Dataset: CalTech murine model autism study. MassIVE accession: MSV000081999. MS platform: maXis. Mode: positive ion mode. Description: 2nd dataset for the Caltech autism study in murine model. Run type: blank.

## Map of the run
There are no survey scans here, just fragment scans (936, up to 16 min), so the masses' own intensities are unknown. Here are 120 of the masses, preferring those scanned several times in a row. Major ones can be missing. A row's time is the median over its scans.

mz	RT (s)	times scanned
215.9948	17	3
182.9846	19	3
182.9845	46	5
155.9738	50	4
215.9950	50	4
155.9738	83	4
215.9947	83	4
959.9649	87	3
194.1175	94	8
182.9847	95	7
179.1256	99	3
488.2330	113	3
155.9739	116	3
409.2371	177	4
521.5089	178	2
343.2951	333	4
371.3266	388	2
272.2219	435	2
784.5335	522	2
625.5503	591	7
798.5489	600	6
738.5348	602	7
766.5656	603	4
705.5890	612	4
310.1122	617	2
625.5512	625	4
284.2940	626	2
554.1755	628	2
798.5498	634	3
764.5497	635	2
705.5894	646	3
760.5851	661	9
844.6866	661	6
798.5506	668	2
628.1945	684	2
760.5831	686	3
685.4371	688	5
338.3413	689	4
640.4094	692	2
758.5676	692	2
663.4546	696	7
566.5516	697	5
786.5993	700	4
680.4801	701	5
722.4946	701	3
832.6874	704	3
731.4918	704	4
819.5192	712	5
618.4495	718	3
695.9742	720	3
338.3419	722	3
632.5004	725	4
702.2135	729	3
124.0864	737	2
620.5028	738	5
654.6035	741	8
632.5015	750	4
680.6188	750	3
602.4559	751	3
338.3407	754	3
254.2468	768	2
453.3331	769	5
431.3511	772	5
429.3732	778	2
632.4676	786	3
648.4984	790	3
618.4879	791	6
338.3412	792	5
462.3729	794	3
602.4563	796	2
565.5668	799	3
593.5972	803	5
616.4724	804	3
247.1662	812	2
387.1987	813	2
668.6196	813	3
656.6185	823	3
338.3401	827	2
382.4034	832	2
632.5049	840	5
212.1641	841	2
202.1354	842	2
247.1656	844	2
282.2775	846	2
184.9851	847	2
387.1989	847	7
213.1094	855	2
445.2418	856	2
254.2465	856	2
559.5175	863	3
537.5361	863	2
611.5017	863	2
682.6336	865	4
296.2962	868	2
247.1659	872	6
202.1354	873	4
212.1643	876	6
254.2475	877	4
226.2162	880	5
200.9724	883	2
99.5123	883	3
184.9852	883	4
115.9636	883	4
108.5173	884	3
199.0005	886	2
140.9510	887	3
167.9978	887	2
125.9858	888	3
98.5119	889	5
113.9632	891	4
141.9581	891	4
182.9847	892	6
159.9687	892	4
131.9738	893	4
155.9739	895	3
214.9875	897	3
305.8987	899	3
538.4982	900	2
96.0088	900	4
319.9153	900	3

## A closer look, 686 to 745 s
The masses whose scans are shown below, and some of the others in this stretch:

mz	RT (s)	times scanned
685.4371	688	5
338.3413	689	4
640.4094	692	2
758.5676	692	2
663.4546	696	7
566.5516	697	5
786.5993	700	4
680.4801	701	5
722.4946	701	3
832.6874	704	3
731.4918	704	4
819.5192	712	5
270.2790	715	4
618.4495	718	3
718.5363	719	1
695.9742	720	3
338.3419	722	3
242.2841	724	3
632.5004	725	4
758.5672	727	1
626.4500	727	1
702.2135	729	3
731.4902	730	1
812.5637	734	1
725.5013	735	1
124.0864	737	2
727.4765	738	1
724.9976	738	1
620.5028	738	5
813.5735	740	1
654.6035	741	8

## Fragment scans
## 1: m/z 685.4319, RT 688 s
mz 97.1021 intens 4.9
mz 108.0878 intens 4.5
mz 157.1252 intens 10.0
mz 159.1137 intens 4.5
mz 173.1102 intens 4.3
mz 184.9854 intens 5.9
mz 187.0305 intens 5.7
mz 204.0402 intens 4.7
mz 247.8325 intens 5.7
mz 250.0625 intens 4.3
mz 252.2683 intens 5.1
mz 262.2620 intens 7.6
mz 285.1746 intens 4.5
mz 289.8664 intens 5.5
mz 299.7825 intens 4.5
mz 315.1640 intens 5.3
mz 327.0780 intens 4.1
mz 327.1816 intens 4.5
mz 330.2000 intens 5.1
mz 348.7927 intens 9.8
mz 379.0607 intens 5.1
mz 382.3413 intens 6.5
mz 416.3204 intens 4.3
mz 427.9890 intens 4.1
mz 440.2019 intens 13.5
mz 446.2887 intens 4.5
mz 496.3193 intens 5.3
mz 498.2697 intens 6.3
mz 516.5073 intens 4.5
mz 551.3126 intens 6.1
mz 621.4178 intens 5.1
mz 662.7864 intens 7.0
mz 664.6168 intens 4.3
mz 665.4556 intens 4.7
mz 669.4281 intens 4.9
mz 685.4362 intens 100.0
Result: Losses from the precursor: CH2O2 + H2O to 621.4178. The ion is C42H63NaO4P+. This ion alone may not settle the call.

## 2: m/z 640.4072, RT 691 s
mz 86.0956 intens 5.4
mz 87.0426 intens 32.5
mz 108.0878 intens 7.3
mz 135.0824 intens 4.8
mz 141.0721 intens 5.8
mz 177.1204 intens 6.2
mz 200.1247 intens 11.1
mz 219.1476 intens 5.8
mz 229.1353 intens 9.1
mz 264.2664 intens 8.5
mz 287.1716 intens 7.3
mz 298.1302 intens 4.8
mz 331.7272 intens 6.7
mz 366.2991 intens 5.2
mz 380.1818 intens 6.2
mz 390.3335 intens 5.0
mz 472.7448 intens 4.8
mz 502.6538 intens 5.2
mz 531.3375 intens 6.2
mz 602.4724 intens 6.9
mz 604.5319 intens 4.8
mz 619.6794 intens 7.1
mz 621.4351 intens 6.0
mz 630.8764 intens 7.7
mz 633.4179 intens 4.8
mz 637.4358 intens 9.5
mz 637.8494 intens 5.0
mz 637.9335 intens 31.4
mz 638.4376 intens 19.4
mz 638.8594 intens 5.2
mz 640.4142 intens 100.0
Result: No formula scored well. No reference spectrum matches.

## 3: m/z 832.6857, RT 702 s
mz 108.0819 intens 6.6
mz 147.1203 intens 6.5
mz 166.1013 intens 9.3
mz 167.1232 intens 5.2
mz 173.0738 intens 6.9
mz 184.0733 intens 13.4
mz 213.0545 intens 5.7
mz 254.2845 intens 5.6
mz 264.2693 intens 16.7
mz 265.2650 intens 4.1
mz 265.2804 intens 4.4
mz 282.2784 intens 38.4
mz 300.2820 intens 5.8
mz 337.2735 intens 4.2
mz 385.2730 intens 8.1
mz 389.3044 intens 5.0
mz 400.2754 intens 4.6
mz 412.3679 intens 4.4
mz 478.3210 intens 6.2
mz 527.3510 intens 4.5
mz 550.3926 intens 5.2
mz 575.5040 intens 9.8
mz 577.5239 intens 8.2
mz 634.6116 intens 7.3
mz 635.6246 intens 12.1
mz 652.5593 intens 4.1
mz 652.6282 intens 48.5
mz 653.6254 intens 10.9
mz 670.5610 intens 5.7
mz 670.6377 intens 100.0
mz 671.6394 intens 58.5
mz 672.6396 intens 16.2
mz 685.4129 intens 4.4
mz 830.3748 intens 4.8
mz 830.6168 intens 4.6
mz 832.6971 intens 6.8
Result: Likely formula C47H93NO10 ([M+H]+, ion C47H94NO10+).

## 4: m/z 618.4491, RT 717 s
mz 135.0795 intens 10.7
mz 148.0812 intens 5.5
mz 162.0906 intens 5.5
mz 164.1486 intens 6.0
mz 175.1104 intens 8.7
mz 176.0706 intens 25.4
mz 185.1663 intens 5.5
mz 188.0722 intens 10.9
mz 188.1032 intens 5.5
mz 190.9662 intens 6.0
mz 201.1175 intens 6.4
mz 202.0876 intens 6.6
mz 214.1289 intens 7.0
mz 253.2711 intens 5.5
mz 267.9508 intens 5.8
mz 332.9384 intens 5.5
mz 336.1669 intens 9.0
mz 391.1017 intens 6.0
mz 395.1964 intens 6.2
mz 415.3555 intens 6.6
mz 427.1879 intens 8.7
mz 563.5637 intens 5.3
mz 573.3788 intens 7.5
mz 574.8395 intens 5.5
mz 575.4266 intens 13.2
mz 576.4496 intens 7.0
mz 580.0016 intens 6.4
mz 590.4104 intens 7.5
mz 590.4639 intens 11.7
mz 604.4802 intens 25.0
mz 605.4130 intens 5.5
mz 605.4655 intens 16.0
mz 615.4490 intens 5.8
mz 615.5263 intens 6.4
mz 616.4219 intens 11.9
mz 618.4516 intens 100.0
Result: Tentative composition C33H65NO7P+. This ion alone may not settle the call.

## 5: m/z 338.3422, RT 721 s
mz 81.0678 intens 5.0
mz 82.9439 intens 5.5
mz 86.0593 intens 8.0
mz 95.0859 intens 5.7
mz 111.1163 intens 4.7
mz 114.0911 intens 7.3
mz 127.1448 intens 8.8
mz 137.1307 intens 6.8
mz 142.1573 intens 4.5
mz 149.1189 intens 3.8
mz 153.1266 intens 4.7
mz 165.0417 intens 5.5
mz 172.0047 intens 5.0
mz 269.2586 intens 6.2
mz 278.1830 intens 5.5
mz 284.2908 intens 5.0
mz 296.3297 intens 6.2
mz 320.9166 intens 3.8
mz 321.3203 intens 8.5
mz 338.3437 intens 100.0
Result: Losses from the precursor: C2H2O to 296.3297. The ion is C22H44NO+. This scan alone may not settle the call.

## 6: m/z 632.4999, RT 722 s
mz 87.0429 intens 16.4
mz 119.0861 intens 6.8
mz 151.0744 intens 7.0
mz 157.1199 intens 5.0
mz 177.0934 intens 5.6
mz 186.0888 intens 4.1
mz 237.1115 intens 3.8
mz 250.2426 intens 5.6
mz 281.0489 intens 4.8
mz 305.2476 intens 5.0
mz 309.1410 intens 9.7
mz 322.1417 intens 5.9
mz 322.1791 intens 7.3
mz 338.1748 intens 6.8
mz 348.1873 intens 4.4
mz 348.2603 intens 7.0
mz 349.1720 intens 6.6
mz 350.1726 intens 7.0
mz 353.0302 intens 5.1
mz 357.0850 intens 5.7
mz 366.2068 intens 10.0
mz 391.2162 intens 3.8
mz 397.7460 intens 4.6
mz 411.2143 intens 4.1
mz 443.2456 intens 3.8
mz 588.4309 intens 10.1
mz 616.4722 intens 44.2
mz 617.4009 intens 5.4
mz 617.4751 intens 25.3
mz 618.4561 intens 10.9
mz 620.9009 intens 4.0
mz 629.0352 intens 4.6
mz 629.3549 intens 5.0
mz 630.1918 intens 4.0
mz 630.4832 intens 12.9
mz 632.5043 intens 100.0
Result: No formula scored well. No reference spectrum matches.

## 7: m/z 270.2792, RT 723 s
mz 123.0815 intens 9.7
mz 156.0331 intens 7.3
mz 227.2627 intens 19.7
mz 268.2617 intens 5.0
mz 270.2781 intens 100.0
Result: Tentative composition C17H36NO+. This scan alone may not settle the call.

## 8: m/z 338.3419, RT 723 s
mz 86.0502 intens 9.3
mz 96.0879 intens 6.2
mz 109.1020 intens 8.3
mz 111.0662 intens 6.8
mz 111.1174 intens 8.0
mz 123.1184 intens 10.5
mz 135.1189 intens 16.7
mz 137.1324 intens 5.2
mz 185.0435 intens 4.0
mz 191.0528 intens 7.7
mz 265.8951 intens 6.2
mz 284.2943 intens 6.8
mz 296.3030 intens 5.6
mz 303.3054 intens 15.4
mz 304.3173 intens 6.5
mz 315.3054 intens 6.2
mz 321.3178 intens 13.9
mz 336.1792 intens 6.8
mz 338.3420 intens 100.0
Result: Losses from the precursor: H2O + NH3 to 303.3054. Likely formula C22H43NO ([M+H]+, ion C22H44NO+).

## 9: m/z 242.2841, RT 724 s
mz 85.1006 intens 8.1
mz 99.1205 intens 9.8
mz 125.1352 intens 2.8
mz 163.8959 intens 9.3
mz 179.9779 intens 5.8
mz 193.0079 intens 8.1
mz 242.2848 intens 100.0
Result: The ion is C16H36N+.

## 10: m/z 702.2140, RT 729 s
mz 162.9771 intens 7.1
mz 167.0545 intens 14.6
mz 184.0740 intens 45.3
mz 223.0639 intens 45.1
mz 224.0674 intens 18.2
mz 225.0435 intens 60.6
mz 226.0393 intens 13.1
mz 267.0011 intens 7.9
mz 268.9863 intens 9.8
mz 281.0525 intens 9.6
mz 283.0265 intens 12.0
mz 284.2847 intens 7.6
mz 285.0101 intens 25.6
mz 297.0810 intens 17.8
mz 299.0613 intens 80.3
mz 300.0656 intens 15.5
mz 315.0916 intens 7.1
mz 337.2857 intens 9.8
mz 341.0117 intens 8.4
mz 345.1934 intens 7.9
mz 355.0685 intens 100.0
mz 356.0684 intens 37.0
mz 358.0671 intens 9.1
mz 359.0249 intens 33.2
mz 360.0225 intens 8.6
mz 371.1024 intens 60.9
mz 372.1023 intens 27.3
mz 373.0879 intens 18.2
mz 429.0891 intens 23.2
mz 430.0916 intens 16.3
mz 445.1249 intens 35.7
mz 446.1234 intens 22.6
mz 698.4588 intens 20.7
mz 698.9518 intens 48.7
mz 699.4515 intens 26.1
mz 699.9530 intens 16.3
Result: Reads as siloxane background ion.

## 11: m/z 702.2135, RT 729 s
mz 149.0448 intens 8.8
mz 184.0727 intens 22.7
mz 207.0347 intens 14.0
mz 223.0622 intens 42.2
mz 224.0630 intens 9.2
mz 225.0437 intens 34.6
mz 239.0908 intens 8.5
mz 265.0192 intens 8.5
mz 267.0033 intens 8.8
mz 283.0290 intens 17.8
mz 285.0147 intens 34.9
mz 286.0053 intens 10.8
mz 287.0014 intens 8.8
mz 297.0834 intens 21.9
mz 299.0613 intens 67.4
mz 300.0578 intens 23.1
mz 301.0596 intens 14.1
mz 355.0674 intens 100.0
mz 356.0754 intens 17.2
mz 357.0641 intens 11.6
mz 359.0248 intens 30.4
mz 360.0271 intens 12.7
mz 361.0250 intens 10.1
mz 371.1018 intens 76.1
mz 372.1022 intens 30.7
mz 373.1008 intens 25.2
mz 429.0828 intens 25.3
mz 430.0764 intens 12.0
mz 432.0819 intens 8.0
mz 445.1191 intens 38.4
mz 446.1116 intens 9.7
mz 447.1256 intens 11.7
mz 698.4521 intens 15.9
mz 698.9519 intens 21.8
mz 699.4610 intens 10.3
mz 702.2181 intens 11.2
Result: Reads as siloxane background ion.

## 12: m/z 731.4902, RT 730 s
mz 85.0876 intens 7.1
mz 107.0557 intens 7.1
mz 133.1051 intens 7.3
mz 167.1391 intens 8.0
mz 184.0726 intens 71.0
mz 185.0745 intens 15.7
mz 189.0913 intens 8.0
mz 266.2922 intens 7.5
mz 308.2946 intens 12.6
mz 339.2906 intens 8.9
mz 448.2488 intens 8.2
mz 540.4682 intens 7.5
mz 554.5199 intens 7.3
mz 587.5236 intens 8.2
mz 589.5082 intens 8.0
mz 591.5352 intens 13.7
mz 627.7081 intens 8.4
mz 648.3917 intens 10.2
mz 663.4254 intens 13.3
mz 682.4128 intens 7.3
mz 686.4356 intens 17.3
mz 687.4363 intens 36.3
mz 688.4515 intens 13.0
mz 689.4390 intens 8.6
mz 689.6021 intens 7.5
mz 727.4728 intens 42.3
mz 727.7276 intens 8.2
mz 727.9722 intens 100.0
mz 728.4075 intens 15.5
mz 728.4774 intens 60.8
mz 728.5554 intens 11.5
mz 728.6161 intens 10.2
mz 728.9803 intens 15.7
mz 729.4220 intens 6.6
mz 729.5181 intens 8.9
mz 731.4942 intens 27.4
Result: Losses from the precursor: C2H7N to 686.4356, C5H8 to 663.4254. No formula scored well. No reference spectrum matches.

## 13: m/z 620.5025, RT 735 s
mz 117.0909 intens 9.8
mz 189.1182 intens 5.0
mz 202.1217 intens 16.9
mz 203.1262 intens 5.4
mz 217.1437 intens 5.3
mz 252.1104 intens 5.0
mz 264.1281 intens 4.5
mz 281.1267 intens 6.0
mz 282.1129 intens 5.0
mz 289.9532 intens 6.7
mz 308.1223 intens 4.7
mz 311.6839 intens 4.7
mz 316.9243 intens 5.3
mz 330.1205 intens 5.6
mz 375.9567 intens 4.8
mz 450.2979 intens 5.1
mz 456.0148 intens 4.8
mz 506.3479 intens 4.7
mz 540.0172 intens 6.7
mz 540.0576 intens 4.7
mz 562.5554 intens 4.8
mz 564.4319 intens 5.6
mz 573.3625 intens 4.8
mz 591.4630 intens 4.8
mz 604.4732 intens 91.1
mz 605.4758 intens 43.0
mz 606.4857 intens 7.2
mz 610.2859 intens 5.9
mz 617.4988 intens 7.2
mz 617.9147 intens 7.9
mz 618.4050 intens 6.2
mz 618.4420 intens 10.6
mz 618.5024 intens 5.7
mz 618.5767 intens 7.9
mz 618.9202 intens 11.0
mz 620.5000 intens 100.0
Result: Tentative formulas, best first: C34H71NO6P+ 0.33. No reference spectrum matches.

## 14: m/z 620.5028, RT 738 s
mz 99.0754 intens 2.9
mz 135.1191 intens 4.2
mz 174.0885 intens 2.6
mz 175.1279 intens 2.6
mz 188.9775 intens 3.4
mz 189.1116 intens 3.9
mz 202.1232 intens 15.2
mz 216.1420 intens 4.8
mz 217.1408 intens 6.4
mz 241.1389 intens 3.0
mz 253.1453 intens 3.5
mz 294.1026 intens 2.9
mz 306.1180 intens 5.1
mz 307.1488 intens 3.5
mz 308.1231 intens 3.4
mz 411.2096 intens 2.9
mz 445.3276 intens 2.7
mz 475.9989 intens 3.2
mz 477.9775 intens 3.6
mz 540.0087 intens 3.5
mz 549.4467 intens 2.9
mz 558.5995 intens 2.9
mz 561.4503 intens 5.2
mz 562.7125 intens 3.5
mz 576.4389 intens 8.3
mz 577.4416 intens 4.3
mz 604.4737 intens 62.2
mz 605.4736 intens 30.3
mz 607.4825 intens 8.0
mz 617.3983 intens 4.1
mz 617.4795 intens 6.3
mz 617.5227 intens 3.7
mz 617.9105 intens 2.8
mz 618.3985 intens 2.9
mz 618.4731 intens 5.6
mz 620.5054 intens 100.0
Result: Tentative formulas, best first: C34H71NO6P+ 0.33. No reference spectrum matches.

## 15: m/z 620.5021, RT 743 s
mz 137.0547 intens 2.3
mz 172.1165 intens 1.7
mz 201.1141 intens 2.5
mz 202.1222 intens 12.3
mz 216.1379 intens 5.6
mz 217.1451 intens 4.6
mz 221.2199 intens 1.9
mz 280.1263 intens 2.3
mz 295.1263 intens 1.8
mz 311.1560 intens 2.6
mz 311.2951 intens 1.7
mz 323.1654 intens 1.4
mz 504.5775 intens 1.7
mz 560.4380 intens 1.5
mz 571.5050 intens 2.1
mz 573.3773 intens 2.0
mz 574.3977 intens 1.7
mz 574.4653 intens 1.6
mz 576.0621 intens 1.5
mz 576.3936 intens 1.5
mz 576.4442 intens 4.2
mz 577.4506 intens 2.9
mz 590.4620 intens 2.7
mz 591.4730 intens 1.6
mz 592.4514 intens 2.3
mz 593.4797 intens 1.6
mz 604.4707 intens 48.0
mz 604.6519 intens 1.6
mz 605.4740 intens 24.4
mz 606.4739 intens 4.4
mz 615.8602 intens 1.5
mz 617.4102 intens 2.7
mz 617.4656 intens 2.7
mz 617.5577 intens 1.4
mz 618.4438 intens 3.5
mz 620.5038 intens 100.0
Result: Tentative formulas, best first: C41H66NO3+ 0.36. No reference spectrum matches.

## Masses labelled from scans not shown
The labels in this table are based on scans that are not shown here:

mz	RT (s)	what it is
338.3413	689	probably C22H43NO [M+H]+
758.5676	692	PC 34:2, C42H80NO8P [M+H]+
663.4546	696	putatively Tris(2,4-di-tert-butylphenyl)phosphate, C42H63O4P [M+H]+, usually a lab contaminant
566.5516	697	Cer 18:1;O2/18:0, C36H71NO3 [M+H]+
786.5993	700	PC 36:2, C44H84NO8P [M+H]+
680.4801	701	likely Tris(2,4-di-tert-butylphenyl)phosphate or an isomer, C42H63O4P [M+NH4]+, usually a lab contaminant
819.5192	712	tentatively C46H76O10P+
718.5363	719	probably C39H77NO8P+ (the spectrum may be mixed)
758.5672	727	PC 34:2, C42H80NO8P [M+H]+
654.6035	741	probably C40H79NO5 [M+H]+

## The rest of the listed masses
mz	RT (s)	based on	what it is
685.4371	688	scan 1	probably C42H63NaO4P+
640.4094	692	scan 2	unknown
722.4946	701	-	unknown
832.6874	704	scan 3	probably C47H93NO10 [M+H]+
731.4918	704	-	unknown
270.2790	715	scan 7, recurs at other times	tentatively C17H36NO+ (perhaps background, or a peak's tail)
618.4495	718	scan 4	tentatively C33H65NO7P+
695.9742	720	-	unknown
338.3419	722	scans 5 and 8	probably C22H43NO [M+H]+
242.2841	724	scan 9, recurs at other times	probably C16H36N+ (perhaps background, or a peak's tail)
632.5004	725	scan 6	unknown
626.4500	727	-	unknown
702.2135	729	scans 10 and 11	probably a siloxane background ion
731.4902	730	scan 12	unknown
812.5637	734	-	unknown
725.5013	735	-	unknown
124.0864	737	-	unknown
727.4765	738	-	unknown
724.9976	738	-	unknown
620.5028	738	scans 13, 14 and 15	unknown
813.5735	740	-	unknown